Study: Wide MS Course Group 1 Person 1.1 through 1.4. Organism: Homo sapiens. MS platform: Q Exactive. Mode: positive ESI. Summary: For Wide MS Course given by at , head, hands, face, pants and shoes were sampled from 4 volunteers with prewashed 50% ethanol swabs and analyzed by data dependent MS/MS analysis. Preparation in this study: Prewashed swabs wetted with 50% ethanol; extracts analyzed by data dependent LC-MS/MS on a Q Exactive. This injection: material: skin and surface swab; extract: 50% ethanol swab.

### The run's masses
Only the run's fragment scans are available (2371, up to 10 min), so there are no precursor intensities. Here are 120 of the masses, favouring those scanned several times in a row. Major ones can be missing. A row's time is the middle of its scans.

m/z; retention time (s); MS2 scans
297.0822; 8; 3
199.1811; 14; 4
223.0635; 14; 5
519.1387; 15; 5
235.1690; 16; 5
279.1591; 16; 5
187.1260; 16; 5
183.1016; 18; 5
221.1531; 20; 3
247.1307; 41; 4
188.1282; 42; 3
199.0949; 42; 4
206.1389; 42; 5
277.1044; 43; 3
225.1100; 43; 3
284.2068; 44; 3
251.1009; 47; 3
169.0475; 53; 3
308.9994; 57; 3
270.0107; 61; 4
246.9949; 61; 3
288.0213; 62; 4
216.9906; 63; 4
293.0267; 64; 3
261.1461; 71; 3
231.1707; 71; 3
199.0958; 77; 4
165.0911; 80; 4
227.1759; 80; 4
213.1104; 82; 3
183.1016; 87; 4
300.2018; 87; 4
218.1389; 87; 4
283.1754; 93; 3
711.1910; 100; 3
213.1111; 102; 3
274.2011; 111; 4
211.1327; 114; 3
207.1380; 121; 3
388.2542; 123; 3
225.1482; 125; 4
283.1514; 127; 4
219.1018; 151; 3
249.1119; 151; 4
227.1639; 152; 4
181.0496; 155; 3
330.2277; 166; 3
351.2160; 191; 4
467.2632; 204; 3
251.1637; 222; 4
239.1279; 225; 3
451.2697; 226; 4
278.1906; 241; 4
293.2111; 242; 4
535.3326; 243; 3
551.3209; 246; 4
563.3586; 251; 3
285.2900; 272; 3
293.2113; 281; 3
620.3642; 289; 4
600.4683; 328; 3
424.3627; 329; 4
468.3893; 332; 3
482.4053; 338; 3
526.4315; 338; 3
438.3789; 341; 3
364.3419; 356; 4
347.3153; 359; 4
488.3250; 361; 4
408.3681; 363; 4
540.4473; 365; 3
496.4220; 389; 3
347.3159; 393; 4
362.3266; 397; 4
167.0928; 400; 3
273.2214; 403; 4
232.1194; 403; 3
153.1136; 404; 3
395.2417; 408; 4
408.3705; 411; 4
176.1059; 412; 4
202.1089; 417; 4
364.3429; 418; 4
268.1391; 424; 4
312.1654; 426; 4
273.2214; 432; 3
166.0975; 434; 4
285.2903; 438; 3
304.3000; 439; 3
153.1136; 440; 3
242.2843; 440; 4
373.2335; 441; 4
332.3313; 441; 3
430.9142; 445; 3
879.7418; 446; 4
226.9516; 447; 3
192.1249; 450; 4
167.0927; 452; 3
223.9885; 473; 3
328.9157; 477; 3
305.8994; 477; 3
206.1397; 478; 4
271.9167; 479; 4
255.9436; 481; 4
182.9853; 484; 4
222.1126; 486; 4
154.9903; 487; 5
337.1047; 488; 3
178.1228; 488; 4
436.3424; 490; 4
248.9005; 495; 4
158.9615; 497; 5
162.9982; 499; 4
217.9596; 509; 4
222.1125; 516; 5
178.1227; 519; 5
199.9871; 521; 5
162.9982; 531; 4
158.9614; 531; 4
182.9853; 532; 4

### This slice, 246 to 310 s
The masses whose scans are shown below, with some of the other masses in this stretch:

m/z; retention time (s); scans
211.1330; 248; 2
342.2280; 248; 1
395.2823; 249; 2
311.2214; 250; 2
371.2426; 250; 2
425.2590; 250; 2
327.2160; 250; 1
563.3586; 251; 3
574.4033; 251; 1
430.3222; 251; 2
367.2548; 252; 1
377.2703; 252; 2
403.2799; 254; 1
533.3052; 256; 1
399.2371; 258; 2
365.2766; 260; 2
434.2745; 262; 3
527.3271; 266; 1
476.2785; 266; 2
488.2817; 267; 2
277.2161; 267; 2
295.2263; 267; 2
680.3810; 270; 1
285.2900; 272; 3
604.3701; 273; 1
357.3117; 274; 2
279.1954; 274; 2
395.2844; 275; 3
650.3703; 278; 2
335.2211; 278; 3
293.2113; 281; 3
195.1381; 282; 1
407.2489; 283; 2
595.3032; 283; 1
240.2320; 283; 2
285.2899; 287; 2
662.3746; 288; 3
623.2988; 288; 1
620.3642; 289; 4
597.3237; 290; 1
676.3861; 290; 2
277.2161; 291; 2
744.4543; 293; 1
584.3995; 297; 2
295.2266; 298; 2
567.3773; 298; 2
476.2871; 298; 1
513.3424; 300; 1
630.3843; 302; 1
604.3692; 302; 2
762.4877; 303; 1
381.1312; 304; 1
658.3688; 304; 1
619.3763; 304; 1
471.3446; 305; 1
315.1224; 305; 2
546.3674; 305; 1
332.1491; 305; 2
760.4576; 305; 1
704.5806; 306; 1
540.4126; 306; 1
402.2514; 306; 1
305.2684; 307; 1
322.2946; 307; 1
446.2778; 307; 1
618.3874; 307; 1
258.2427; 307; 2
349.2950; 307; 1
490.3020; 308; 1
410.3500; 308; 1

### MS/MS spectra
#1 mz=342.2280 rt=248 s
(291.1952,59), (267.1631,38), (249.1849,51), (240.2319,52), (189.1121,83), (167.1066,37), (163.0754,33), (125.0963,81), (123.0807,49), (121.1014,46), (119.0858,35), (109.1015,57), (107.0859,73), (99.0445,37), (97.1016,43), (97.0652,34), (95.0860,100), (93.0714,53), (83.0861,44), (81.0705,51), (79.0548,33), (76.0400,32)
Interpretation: Best ion formula, uncertain: C18H32NO5+.
Peak assignments:
  m/z 76.0400 C2H6NO2+
  m/z 79.0548 C6H7+
  m/z 81.0705 C6H9+
  m/z 83.0861 C6H11+
  m/z 95.0860 C7H11+
  m/z 97.0652 C6H9O+
  m/z 97.1016 C7H13+
  m/z 99.0445 C5H7O2+
  m/z 107.0859 C8H11+
  m/z 109.1015 C8H13+
  m/z 119.0858 C9H11+
  m/z 121.1014 C9H13+
  m/z 123.0807 C8H11O+
  m/z 125.0963 C8H13O+
  m/z 163.0754 C10H11O2+
  m/z 167.1066 C10H15O2+ loss of C8H17NO3
  m/z 189.1121 C9H17O4+ loss of C9H15NO
  m/z 240.2319 C15H30NO+ loss of C3H2O4
  m/z 249.1849 C16H25O2+ loss of C2H7NO3

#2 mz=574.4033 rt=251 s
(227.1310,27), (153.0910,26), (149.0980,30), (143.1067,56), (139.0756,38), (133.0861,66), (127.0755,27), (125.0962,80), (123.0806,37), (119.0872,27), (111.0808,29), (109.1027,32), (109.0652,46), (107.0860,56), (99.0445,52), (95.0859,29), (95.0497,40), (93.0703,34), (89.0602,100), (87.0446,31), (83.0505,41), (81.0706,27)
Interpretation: Small ions: 143.1067 C8H15O2+, 139.0756 C8H11O2+, 133.0861 C6H13O3+, 127.0755 C7H11O2+, 125.0962 C8H13O+, 123.0806 C8H11O+, 111.0808 C7H11O+, 109.0652 C7H9O+, 107.0860 C8H11+, 99.0445 C5H7O2+, 95.0859 C7H11+, 95.0497 C6H7O+, 93.0703 C7H9+, 89.0602 C4H9O2+, 87.0446 C4H7O2+, 81.0706 C6H9+. No confident formula. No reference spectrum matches.

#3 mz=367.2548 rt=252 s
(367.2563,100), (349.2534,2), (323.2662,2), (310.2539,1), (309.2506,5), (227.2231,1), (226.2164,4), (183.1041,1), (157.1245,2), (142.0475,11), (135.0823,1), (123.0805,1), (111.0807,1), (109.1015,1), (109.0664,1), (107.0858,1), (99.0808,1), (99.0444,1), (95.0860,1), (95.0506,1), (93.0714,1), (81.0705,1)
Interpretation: [M+Na]+ of C18H36N2O4; a weak lead is CCCCCCCCCCCC(=O)NCCN(CCO)CC(=O)O or something close to it.
Peak assignments:
  m/z 81.0705 C6H9+
  m/z 95.0860 C7H11+
  m/z 99.0444 C5H7O2+
  m/z 99.0808 C6H11O+
  m/z 107.0858 C8H11+
  m/z 109.1015 C8H13+
  m/z 111.0807 C7H11O+
  m/z 123.0805 C8H11O+
  m/z 142.0475 C4H9NNaO3+
  m/z 226.2164 C14H28NO+ loss of C4H8NNaO3
  m/z 309.2506 C16H34N2NaO2+ loss of C2H2O2
  m/z 323.2662 C17H36N2NaO2+ loss of CO2
  m/z 367.2563 C18H36N2NaO4+ precursor

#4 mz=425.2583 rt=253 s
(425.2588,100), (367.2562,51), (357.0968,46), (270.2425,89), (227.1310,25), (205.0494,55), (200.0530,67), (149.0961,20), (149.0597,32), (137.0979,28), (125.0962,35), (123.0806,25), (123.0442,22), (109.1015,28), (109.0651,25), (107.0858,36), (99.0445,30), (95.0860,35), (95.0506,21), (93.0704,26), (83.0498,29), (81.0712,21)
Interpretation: Small ions: 149.0961 C10H13O+, 125.0962 C8H13O+, 123.0806 C8H11O+, 123.0442 C7H7O2+, 109.1015 C8H13+, 109.0651 C7H9O+, 107.0858 C8H11+, 99.0445 C5H7O2+, 95.0860 C7H11+, 93.0704 C7H9+, 83.0498 C5H7O+. No confident formula. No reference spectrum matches.

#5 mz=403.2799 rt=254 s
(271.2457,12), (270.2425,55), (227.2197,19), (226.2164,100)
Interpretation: Best ion formula, uncertain: C20H39N2O6+.
Structure candidates for C20H38N2O6 [M+H]+, most likely first:
  CCCCCCCCCCCC(=O)N(CCO)CCN(CC(=O)O)CC(=O)O, p=0.28
  CCCCCCCCCCCC(=O)NCCN(CCOCC(=O)O)CC(=O)O, p=0.10
  something else, p=0.62
Peak assignments:
  m/z 226.2164 C14H28NO+ loss of C6H11NO5
  m/z 270.2425 C16H32NO2+ loss of C4H7NO4

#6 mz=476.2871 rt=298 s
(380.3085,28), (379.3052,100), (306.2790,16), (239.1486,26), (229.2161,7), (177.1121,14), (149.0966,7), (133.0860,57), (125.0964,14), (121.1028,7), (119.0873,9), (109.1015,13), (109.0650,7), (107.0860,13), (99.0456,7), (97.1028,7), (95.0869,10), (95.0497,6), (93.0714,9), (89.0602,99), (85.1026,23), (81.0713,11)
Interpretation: Best ion formula, uncertain: C20H46NO9S+.
Structure candidates for C20H42O9S [M+NH4]+, most likely first:
  CCCCCCCCCCOCCOCCOCCOCCOCCOS(=O)(=O)O, p=0.39
  something else, p=0.61
Peak assignments:
  m/z 89.0602 C4H9O2+
  m/z 95.0497 C6H7O+
  m/z 107.0860 C8H11+
  m/z 109.0650 C7H9O+
  m/z 109.1015 C8H13+
  m/z 125.0964 C8H13O+
  m/z 133.0860 C6H13O3+
  m/z 149.0966 C10H13O+
  m/z 177.1121 C8H17O4+
  m/z 229.2161 C14H29O2+
  m/z 239.1486 C10H23O6+
  m/z 379.3052 C20H43O6+ loss of H3NO3S

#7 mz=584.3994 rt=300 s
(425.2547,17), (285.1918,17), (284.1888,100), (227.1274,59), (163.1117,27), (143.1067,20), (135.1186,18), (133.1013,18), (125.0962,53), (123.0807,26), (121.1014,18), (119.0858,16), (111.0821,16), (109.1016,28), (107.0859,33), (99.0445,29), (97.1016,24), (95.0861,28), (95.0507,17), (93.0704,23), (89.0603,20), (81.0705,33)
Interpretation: Small ions: 163.1117 C11H15O+, 143.1067 C8H15O2+, 133.1013 C10H13+, 125.0962 C8H13O+, 123.0807 C8H11O+, 121.1014 C9H13+, 119.0858 C9H11+, 109.1016 C8H13+, 107.0859 C8H11+, 99.0445 C5H7O2+, 97.1016 C7H13+, 95.0861 C7H11+, 93.0704 C7H9+, 89.0603 C4H9O2+, 81.0705 C6H9+. No confident formula. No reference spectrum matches.

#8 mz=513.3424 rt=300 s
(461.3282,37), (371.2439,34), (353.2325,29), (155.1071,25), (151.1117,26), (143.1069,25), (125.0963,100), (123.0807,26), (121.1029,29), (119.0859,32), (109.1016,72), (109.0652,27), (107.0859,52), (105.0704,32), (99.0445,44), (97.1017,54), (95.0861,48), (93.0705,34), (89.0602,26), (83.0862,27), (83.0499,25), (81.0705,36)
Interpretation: Formula candidates: C28H49O8+ 0.84. If right, neutral C28H48O8, [M+H]+. If C28H49O8+: fragments: 371.2439 C20H35O6+, 353.2325 C20H33O5+, 155.1071 C9H15O2+, 151.1117 C10H15O+, 143.1069 C8H15O2+, 125.0963 C8H13O+, 123.0807 C8H11O+, 119.0859 C9H11+, 109.1016 C8H13+, 109.0652 C7H9O+, 107.0859 C8H11+, 105.0704 C8H9+, 99.0445 C5H7O2+, 97.1017 C7H13+, 95.0861 C7H11+, 93.0705 C7H9+, 83.0862 C6H11+, 83.0499 C5H7O+, 81.0705 C6H9+. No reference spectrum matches.

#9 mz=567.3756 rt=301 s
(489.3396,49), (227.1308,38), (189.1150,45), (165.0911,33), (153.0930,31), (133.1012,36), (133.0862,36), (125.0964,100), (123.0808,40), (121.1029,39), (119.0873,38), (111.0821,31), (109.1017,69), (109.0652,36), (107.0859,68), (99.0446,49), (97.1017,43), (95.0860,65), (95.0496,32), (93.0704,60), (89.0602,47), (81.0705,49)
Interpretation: Small ions: 133.1012 C10H13+, 133.0862 C6H13O3+, 125.0964 C8H13O+, 123.0808 C8H11O+, 109.1017 C8H13+, 109.0652 C7H9O+, 107.0859 C8H11+, 99.0446 C5H7O2+, 97.1017 C7H13+, 95.0860 C7H11+, 95.0496 C6H7O+, 93.0704 C7H9+, 89.0602 C4H9O2+, 81.0705 C6H9+. No confident formula. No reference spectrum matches.

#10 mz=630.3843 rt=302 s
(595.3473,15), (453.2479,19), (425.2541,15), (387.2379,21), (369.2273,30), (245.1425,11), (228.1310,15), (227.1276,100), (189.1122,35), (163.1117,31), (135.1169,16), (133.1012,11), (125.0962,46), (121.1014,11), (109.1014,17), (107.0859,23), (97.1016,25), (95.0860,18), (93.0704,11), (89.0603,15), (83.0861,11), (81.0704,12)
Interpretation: C32H56NO11+; most likely C32H52O11 as [M+NH4]+. No structure assigned.
Peak assignments:
  m/z 81.0704 C6H9+
  m/z 83.0861 C6H11+
  m/z 89.0603 C4H9O2+
  m/z 93.0704 C7H9+
  m/z 95.0860 C7H11+
  m/z 97.1016 C7H13+
  m/z 107.0859 C8H11+
  m/z 109.1014 C8H13+
  m/z 121.1014 C9H13+
  m/z 125.0962 C8H13O+
  m/z 133.1012 C10H13+
  m/z 135.1169 C10H15+
  m/z 163.1117 C11H15O+
  m/z 189.1122 C9H17O4+
  m/z 227.1276 C12H19O4+
  m/z 369.2273 C20H33O6+
  m/z 387.2379 C20H35O7+
  m/z 425.2541 C23H37O7+
  m/z 453.2479 C24H37O8+ loss of C8H19NO3
  m/z 595.3473 C32H51O10+ loss of H2O + NH3

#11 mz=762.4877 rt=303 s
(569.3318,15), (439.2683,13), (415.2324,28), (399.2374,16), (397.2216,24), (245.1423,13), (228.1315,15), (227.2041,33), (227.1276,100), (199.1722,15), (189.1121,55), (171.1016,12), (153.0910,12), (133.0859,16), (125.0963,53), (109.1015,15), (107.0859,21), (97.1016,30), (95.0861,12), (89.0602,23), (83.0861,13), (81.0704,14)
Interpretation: Small ions: 171.1016 C9H15O3+, 133.0859 C6H13O3+, 125.0963 C8H13O+, 109.1015 C8H13+, 107.0859 C8H11+, 97.1016 C7H13+, 95.0861 C7H11+, 89.0602 C4H9O2+, 83.0861 C6H11+, 81.0704 C6H9+. No confident formula. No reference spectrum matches.

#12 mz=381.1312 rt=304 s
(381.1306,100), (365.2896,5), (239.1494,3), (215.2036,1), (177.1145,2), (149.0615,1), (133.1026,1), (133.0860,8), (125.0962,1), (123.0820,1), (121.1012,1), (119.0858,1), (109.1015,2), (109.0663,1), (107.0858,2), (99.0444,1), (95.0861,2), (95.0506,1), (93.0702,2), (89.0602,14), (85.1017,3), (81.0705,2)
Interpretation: Best ion formula, uncertain: C20H22NaO6+. A better scan would help confirm this.
Structure candidates for C20H22O6 [M+Na]+, most likely first:
  pinoresinol, COc1cc(C2OCC3C(c4ccc(O)c(OC)c4)OCC23)ccc1O, p=0.20
  something else, p=0.80
Peak assignments:
  m/z 81.0705 C6H9+
  m/z 85.1017 C6H13+
  m/z 89.0602 C4H9O2+
  m/z 93.0702 C7H9+
  m/z 95.0861 C7H11+
  m/z 99.0444 C5H7O2+
  m/z 107.0858 C8H11+
  m/z 109.1015 C8H13+
  m/z 119.0858 C9H11+
  m/z 121.1012 C9H13+
  m/z 125.0962 C8H13O+
  m/z 133.0860 C6H13O3+
  m/z 381.1306 C20H22NaO6+ precursor

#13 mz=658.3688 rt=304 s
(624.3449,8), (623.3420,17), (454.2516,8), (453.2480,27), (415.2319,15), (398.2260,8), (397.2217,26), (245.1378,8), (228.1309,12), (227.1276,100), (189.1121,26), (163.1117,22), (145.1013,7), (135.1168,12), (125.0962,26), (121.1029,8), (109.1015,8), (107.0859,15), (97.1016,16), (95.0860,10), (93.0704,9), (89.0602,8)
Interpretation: Small ions: 163.1117 C11H15O+, 145.1013 C11H13+, 135.1168 C10H15+, 125.0962 C8H13O+, 109.1015 C8H13+, 107.0859 C8H11+, 97.1016 C7H13+, 95.0860 C7H11+, 93.0704 C7H9+, 89.0602 C4H9O2+. No confident formula. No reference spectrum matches.

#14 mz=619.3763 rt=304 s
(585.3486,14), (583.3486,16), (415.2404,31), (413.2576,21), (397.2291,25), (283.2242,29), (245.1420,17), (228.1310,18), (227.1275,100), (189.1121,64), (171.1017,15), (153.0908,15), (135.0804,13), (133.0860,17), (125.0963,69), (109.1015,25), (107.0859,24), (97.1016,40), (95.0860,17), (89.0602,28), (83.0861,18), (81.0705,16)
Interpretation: Small ions: 171.1017 C9H15O3+, 135.0804 C9H11O+, 133.0860 C6H13O3+, 125.0963 C8H13O+, 109.1015 C8H13+, 107.0859 C8H11+, 97.1016 C7H13+, 95.0860 C7H11+, 89.0602 C4H9O2+, 83.0861 C6H11+, 81.0705 C6H9+. No confident formula. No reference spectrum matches.

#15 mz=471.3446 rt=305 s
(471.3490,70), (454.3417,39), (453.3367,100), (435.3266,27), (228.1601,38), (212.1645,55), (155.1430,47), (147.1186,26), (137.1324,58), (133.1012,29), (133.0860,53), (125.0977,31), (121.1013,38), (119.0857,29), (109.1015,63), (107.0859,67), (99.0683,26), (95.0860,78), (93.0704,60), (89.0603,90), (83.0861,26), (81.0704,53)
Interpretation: C30H47O4+; most likely C30H46O4 as [M+H]+. No structure assigned.
Peak assignments:
  m/z 81.0704 C6H9+
  m/z 83.0861 C6H11+
  m/z 93.0704 C7H9+
  m/z 95.0860 C7H11+
  m/z 107.0859 C8H11+
  m/z 109.1015 C8H13+
  m/z 119.0857 C9H11+
  m/z 121.1013 C9H13+
  m/z 133.1012 C10H13+
  m/z 137.1324 C10H17+
  m/z 155.1430 C10H19O+
  m/z 435.3266 C30H43O2+ loss of 2 H2O
  m/z 453.3367 C30H45O3+ loss of H2O
  m/z 471.3490 C30H47O4+ precursor

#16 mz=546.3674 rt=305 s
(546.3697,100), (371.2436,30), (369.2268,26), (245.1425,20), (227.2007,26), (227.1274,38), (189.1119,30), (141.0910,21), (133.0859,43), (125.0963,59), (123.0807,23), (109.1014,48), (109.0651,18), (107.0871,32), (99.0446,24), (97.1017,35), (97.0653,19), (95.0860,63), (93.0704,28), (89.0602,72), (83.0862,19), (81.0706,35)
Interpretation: Small ions: 141.0910 C8H13O2+, 133.0859 C6H13O3+, 125.0963 C8H13O+, 123.0807 C8H11O+, 109.1014 C8H13+, 109.0651 C7H9O+, 99.0446 C5H7O2+, 97.1017 C7H13+, 97.0653 C6H9O+, 95.0860 C7H11+, 93.0704 C7H9+, 89.0602 C4H9O2+, 83.0862 C6H11+, 81.0706 C6H9+. No confident formula. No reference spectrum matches.

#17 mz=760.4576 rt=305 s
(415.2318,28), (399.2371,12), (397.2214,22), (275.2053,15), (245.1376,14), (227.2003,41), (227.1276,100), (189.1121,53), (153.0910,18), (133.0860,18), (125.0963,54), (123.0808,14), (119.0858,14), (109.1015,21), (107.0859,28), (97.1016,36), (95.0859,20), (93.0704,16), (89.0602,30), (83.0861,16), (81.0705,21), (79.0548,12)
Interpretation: Small ions: 133.0860 C6H13O3+, 125.0963 C8H13O+, 123.0808 C8H11O+, 119.0858 C9H11+, 109.1015 C8H13+, 107.0859 C8H11+, 97.1016 C7H13+, 95.0859 C7H11+, 93.0704 C7H9+, 89.0602 C4H9O2+, 83.0861 C6H11+, 81.0705 C6H9+, 79.0548 C6H7+. No confident formula. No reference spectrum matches.

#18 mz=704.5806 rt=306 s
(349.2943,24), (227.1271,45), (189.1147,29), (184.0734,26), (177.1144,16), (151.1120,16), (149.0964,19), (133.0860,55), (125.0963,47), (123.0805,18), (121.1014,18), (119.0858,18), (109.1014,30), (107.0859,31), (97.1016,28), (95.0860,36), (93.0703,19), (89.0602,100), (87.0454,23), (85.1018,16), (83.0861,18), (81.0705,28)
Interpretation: Small ions: 151.1120 C10H15O+, 149.0964 C10H13O+, 133.0860 C6H13O3+, 125.0963 C8H13O+, 123.0805 C8H11O+, 121.1014 C9H13+, 119.0858 C9H11+, 109.1014 C8H13+, 107.0859 C8H11+, 97.1016 C7H13+, 95.0860 C7H11+, 93.0703 C7H9+, 89.0602 C4H9O2+, 85.1018 C6H13+, 83.0861 C6H11+, 81.0705 C6H9+. No confident formula. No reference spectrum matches.

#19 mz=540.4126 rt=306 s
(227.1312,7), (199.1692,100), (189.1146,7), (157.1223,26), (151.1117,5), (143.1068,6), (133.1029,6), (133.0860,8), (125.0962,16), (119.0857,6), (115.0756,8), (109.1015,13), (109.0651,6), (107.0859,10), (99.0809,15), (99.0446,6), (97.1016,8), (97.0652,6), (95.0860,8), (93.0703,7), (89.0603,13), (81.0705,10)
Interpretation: Best ion formula, uncertain: C27H58NO9+. The call may need more than this one scan.
Structure candidates for C27H54O9 [M+NH4]+, most likely first:
  CCCCCCCCCCCC(=O)OCCOCCOCCOCCOCCOCCOCCOC, p=0.21
  something else, p=0.79
Peak assignments:
  m/z 81.0705 C6H9+
  m/z 89.0603 C4H9O2+
  m/z 93.0703 C7H9+
  m/z 95.0860 C7H11+
  m/z 97.0652 C6H9O+
  m/z 97.1016 C7H13+
  m/z 99.0446 C5H7O2+
  m/z 99.0809 C6H11O+
  m/z 107.0859 C8H11+
  m/z 109.0651 C7H9O+
  m/z 109.1015 C8H13+
  m/z 115.0756 C6H11O2+
  m/z 119.0857 C9H11+
  m/z 125.0962 C8H13O+
  m/z 133.0860 C6H13O3+
  m/z 143.1068 C8H15O2+
  m/z 151.1117 C10H15O+
  m/z 157.1223 C9H17O2+
  m/z 199.1692 C12H23O2+

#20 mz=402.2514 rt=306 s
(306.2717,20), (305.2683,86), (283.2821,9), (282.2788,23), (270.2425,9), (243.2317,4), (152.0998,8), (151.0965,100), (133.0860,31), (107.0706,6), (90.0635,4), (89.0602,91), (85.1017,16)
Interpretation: C17H40NO7S+; most likely C17H36O7S as [M+NH4]+. No structure assigned.
Structure candidates for C17H36O7S [M+NH4]+, most likely first:
  2-[2-(2-undecoxyethoxy)ethoxy]ethyl hydrogen sulfate, CCCCCCCCCCCOCCOCCOCCOS(=O)(=O)O, p=0.38
  something else, p=0.62
Peak assignments:
  m/z 85.1017 C6H13+
  m/z 89.0602 C4H9O2+
  m/z 107.0706 C4H11O3+
  m/z 133.0860 C6H13O3+
  m/z 151.0965 C6H15O4+
  m/z 243.2317 C15H31O2+
  m/z 270.2425 C16H32NO2+
  m/z 305.2683 C17H37O4+ loss of H3NO3S

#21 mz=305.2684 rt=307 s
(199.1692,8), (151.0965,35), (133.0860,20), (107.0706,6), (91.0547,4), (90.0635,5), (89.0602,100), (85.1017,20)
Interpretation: [M+H]+ of C17H36O4; a weak lead is 2-[2-(2-undecoxyethoxy)ethoxy]ethanol, CCCCCCCCCCCOCCOCCOCCO or something close to it.
Peak assignments:
  m/z 85.1017 C6H13+
  m/z 91.0547 C7H7+
  m/z 107.0706 C4H11O3+ loss of C13H26O
  m/z 151.0965 C6H15O4+ loss of C11H22

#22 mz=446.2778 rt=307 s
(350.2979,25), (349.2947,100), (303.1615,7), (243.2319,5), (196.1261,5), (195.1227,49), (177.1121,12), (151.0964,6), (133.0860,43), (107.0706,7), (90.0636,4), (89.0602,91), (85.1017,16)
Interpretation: Best ion formula, uncertain: C19H44NO8S+. A better scan would help confirm this.
Structure candidates for C19H40O8S [M+NH4]+, most likely first:
  CCCCCCCCCCCOCCOCCOCCOCCOS(=O)(=O)O, p=0.31
  something else, p=0.69
Peak assignments:
  m/z 85.1017 C6H13+
  m/z 89.0602 C4H9O2+
  m/z 107.0706 C4H11O3+
  m/z 133.0860 C6H13O3+
  m/z 151.0964 C6H15O4+
  m/z 177.1121 C8H17O4+
  m/z 195.1227 C8H19O5+
  m/z 243.2319 C15H31O2+
  m/z 349.2947 C19H41O5+ loss of H3NO3S

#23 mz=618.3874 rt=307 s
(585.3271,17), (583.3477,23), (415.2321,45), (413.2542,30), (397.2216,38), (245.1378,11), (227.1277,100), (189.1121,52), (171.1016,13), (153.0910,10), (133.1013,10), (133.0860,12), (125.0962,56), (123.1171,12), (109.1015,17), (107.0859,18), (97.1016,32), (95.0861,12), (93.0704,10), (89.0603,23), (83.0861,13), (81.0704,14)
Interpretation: Best ion formula, uncertain: C31H56NO11+.
Peak assignments:
  m/z 81.0704 C6H9+
  m/z 83.0861 C6H11+
  m/z 89.0603 C4H9O2+
  m/z 93.0704 C7H9+
  m/z 95.0861 C7H11+
  m/z 97.1016 C7H13+
  m/z 107.0859 C8H11+
  m/z 109.1015 C8H13+
  m/z 123.1171 C9H15+
  m/z 125.0962 C8H13O+
  m/z 133.0860 C6H13O3+
  m/z 133.1013 C10H13+
  m/z 153.0910 C9H13O2+
  m/z 171.1016 C9H15O3+
  m/z 189.1121 C9H17O4+
  m/z 227.1277 C12H19O4+
  m/z 245.1378 C12H21O5+
  m/z 397.2216 C21H33O7+
  m/z 413.2542 C22H37O7+
  m/z 415.2321 C21H35O8+
  m/z 583.3477 C31H51O10+ loss of H2O + NH3

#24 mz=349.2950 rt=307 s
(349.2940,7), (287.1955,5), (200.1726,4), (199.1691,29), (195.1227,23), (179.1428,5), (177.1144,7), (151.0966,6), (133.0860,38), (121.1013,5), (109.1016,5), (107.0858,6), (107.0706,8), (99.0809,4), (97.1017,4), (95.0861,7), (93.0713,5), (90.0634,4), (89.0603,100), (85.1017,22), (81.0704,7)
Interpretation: [M+H]+ of C19H40O5; a weak lead is 2-[2-[2-(2-undecoxyethoxy)ethoxy]ethoxy]ethanol, CCCCCCCCCCCOCCOCCOCCOCCO or something close to it. Class: Organooxygen compounds.
Peak assignments:
  m/z 81.0704 C6H9+
  m/z 85.1017 C6H13+
  m/z 95.0861 C7H11+
  m/z 97.1017 C7H13+
  m/z 99.0809 C6H11O+
  m/z 107.0706 C4H11O3+
  m/z 107.0858 C8H11+
  m/z 109.1016 C8H13+
  m/z 121.1013 C9H13+
  m/z 151.0966 C6H15O4+ loss of C13H26O
  m/z 179.1428 C12H19O+
  m/z 195.1227 C8H19O5+ loss of C11H22
  m/z 349.2940 C19H41O5+ precursor

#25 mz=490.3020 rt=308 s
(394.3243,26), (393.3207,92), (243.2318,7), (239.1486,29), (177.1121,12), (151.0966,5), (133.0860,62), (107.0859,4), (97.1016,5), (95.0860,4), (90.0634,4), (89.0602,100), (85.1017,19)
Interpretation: Small ions: 133.0860 C6H13O3+, 97.1016 C7H13+, 89.0602 C4H9O2+, 85.1017 C6H13+. No confident formula. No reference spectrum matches.

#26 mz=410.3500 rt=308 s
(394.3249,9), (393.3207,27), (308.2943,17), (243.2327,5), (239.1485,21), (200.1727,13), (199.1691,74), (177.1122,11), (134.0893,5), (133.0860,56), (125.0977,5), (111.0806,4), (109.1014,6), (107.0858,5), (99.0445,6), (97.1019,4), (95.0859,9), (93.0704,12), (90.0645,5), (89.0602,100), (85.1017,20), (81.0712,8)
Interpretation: [M+NH4]+ of C21H44O6; a weak lead is 2-[2-[2-[2-(2-undecoxyethoxy)ethoxy]ethoxy]ethoxy]ethanol, CCCCCCCCCCCOCCOCCOCCOCCOCCO or something close to it. Class: Organooxygen compounds.
Structure candidates for C21H44O6 [M+NH4]+, most likely first:
  2-[2-[2-[2-(2-undecoxyethoxy)ethoxy]ethoxy]ethoxy]ethanol, CCCCCCCCCCCOCCOCCOCCOCCOCCO, p=0.41
  something else, p=0.59
Peak assignments:
  m/z 85.1017 C6H13+
  m/z 93.0704 C7H9+
  m/z 95.0859 C7H11+
  m/z 97.1019 C7H13+
  m/z 99.0445 C5H7O2+
  m/z 107.0858 C8H11+
  m/z 109.1014 C8H13+
  m/z 111.0806 C7H11O+
  m/z 199.1691 C12H23O2+
  m/z 239.1485 C10H23O6+ loss of C11H25N
  m/z 308.2943 C20H38NO+
  m/z 393.3207 C21H45O6+ loss of NH3

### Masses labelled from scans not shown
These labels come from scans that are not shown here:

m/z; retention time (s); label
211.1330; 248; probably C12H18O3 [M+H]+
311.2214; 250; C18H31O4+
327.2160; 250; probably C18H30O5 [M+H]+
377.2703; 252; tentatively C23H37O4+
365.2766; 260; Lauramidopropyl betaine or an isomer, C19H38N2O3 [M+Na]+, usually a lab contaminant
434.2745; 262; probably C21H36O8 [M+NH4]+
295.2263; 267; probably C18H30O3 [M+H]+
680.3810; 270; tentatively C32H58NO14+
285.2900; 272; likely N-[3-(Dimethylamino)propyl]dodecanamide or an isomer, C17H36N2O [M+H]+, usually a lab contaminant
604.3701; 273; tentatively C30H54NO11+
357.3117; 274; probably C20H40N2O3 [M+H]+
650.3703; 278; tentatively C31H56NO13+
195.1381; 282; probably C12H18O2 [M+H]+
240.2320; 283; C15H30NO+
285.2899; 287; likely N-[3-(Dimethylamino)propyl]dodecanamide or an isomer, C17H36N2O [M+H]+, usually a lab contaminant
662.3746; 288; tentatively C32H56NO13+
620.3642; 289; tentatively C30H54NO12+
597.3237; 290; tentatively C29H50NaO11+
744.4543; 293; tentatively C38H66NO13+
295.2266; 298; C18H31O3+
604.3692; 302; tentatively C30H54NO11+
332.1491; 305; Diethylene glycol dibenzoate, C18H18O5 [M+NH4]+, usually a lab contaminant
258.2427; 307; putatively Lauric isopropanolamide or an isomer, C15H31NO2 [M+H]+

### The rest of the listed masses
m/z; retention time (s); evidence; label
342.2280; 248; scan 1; tentatively C18H32NO5+
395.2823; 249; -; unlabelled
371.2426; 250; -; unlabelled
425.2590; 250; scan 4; unlabelled
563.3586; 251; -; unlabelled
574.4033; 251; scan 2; unlabelled
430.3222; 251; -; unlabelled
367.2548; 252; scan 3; tentatively CCCCCCCCCCCC(=O)NCCN(CCO)CC(=O)O or an isomer, C18H36N2O4 [M+Na]+, usually a lab contaminant
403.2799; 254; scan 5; tentatively C20H39N2O6+
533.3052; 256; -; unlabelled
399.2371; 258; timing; probably [M+H-H2O]+ of the molecule that gives 434.2745 (C21H36O8)
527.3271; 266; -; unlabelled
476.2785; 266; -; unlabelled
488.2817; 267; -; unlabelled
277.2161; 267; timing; probably [M+H-H2O]+ of the molecule that gives 295.2263 (C18H30O3)
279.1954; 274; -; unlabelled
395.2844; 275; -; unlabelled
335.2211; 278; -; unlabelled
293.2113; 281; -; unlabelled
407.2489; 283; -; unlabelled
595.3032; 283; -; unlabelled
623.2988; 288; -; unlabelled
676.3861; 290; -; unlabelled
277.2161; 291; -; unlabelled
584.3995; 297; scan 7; unlabelled
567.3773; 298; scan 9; unlabelled
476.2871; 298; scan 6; tentatively C20H46NO9S+
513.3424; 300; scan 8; unlabelled
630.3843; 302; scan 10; probably C32H52O11 [M+NH4]+
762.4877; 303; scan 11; unlabelled
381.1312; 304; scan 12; tentatively C20H22NaO6+
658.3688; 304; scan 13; unlabelled
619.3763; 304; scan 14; unlabelled
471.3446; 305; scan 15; probably C30H46O4 [M+H]+
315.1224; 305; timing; probably [M+H]+ of the molecule that gives 332.1491 (Diethylene glycol dibenzoate), usually a lab contaminant
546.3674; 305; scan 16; unlabelled
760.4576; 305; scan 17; unlabelled
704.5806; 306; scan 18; unlabelled
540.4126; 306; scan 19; tentatively C27H58NO9+
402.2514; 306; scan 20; probably C17H36O7S [M+NH4]+
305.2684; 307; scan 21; tentatively 2-[2-(2-undecoxyethoxy)ethoxy]ethanol or an isomer, C17H36O4 [M+H]+, usually a lab contaminant
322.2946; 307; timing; probably [M+NH4]+ of the molecule that gives 305.2684 (tentatively 2-[2-(2-undecoxyethoxy)ethoxy]ethanol or an isomer), usually a lab contaminant
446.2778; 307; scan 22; tentatively C19H44NO8S+
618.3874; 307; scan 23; tentatively C31H56NO11+
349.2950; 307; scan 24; tentatively 2-[2-[2-(2-undecoxyethoxy)ethoxy]ethoxy]ethanol or an isomer, C19H40O5 [M+H]+, usually a lab contaminant
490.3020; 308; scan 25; unlabelled
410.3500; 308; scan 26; tentatively 2-[2-[2-[2-(2-undecoxyethoxy)ethoxy]ethoxy]ethoxy]ethanol or an isomer, C21H44O6 [M+NH4]+, usually a lab contaminant

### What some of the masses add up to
- At 262 s, 2 masses probably come from one molecule, C21H36O8: 434.2745 [M+NH4]+ and 399.2371 [M+H-H2O]+.
- At 267 s, 2 masses probably come from one molecule, C18H30O3: 295.2263 [M+H]+ and 277.2161 [M+H-H2O]+.
- At 305 s, 2 masses probably come from one molecule, Diethylene glycol dibenzoate (C18H18O5), usually a lab contaminant: 332.1491 [M+NH4]+ and 315.1224 [M+H]+.
- At 307 s, 2 masses probably come from one molecule, tentatively 2-[2-(2-undecoxyethoxy)ethoxy]ethanol or an isomer (C17H36O4), usually a lab contaminant: 305.2684 [M+H]+ and 322.2946 [M+NH4]+.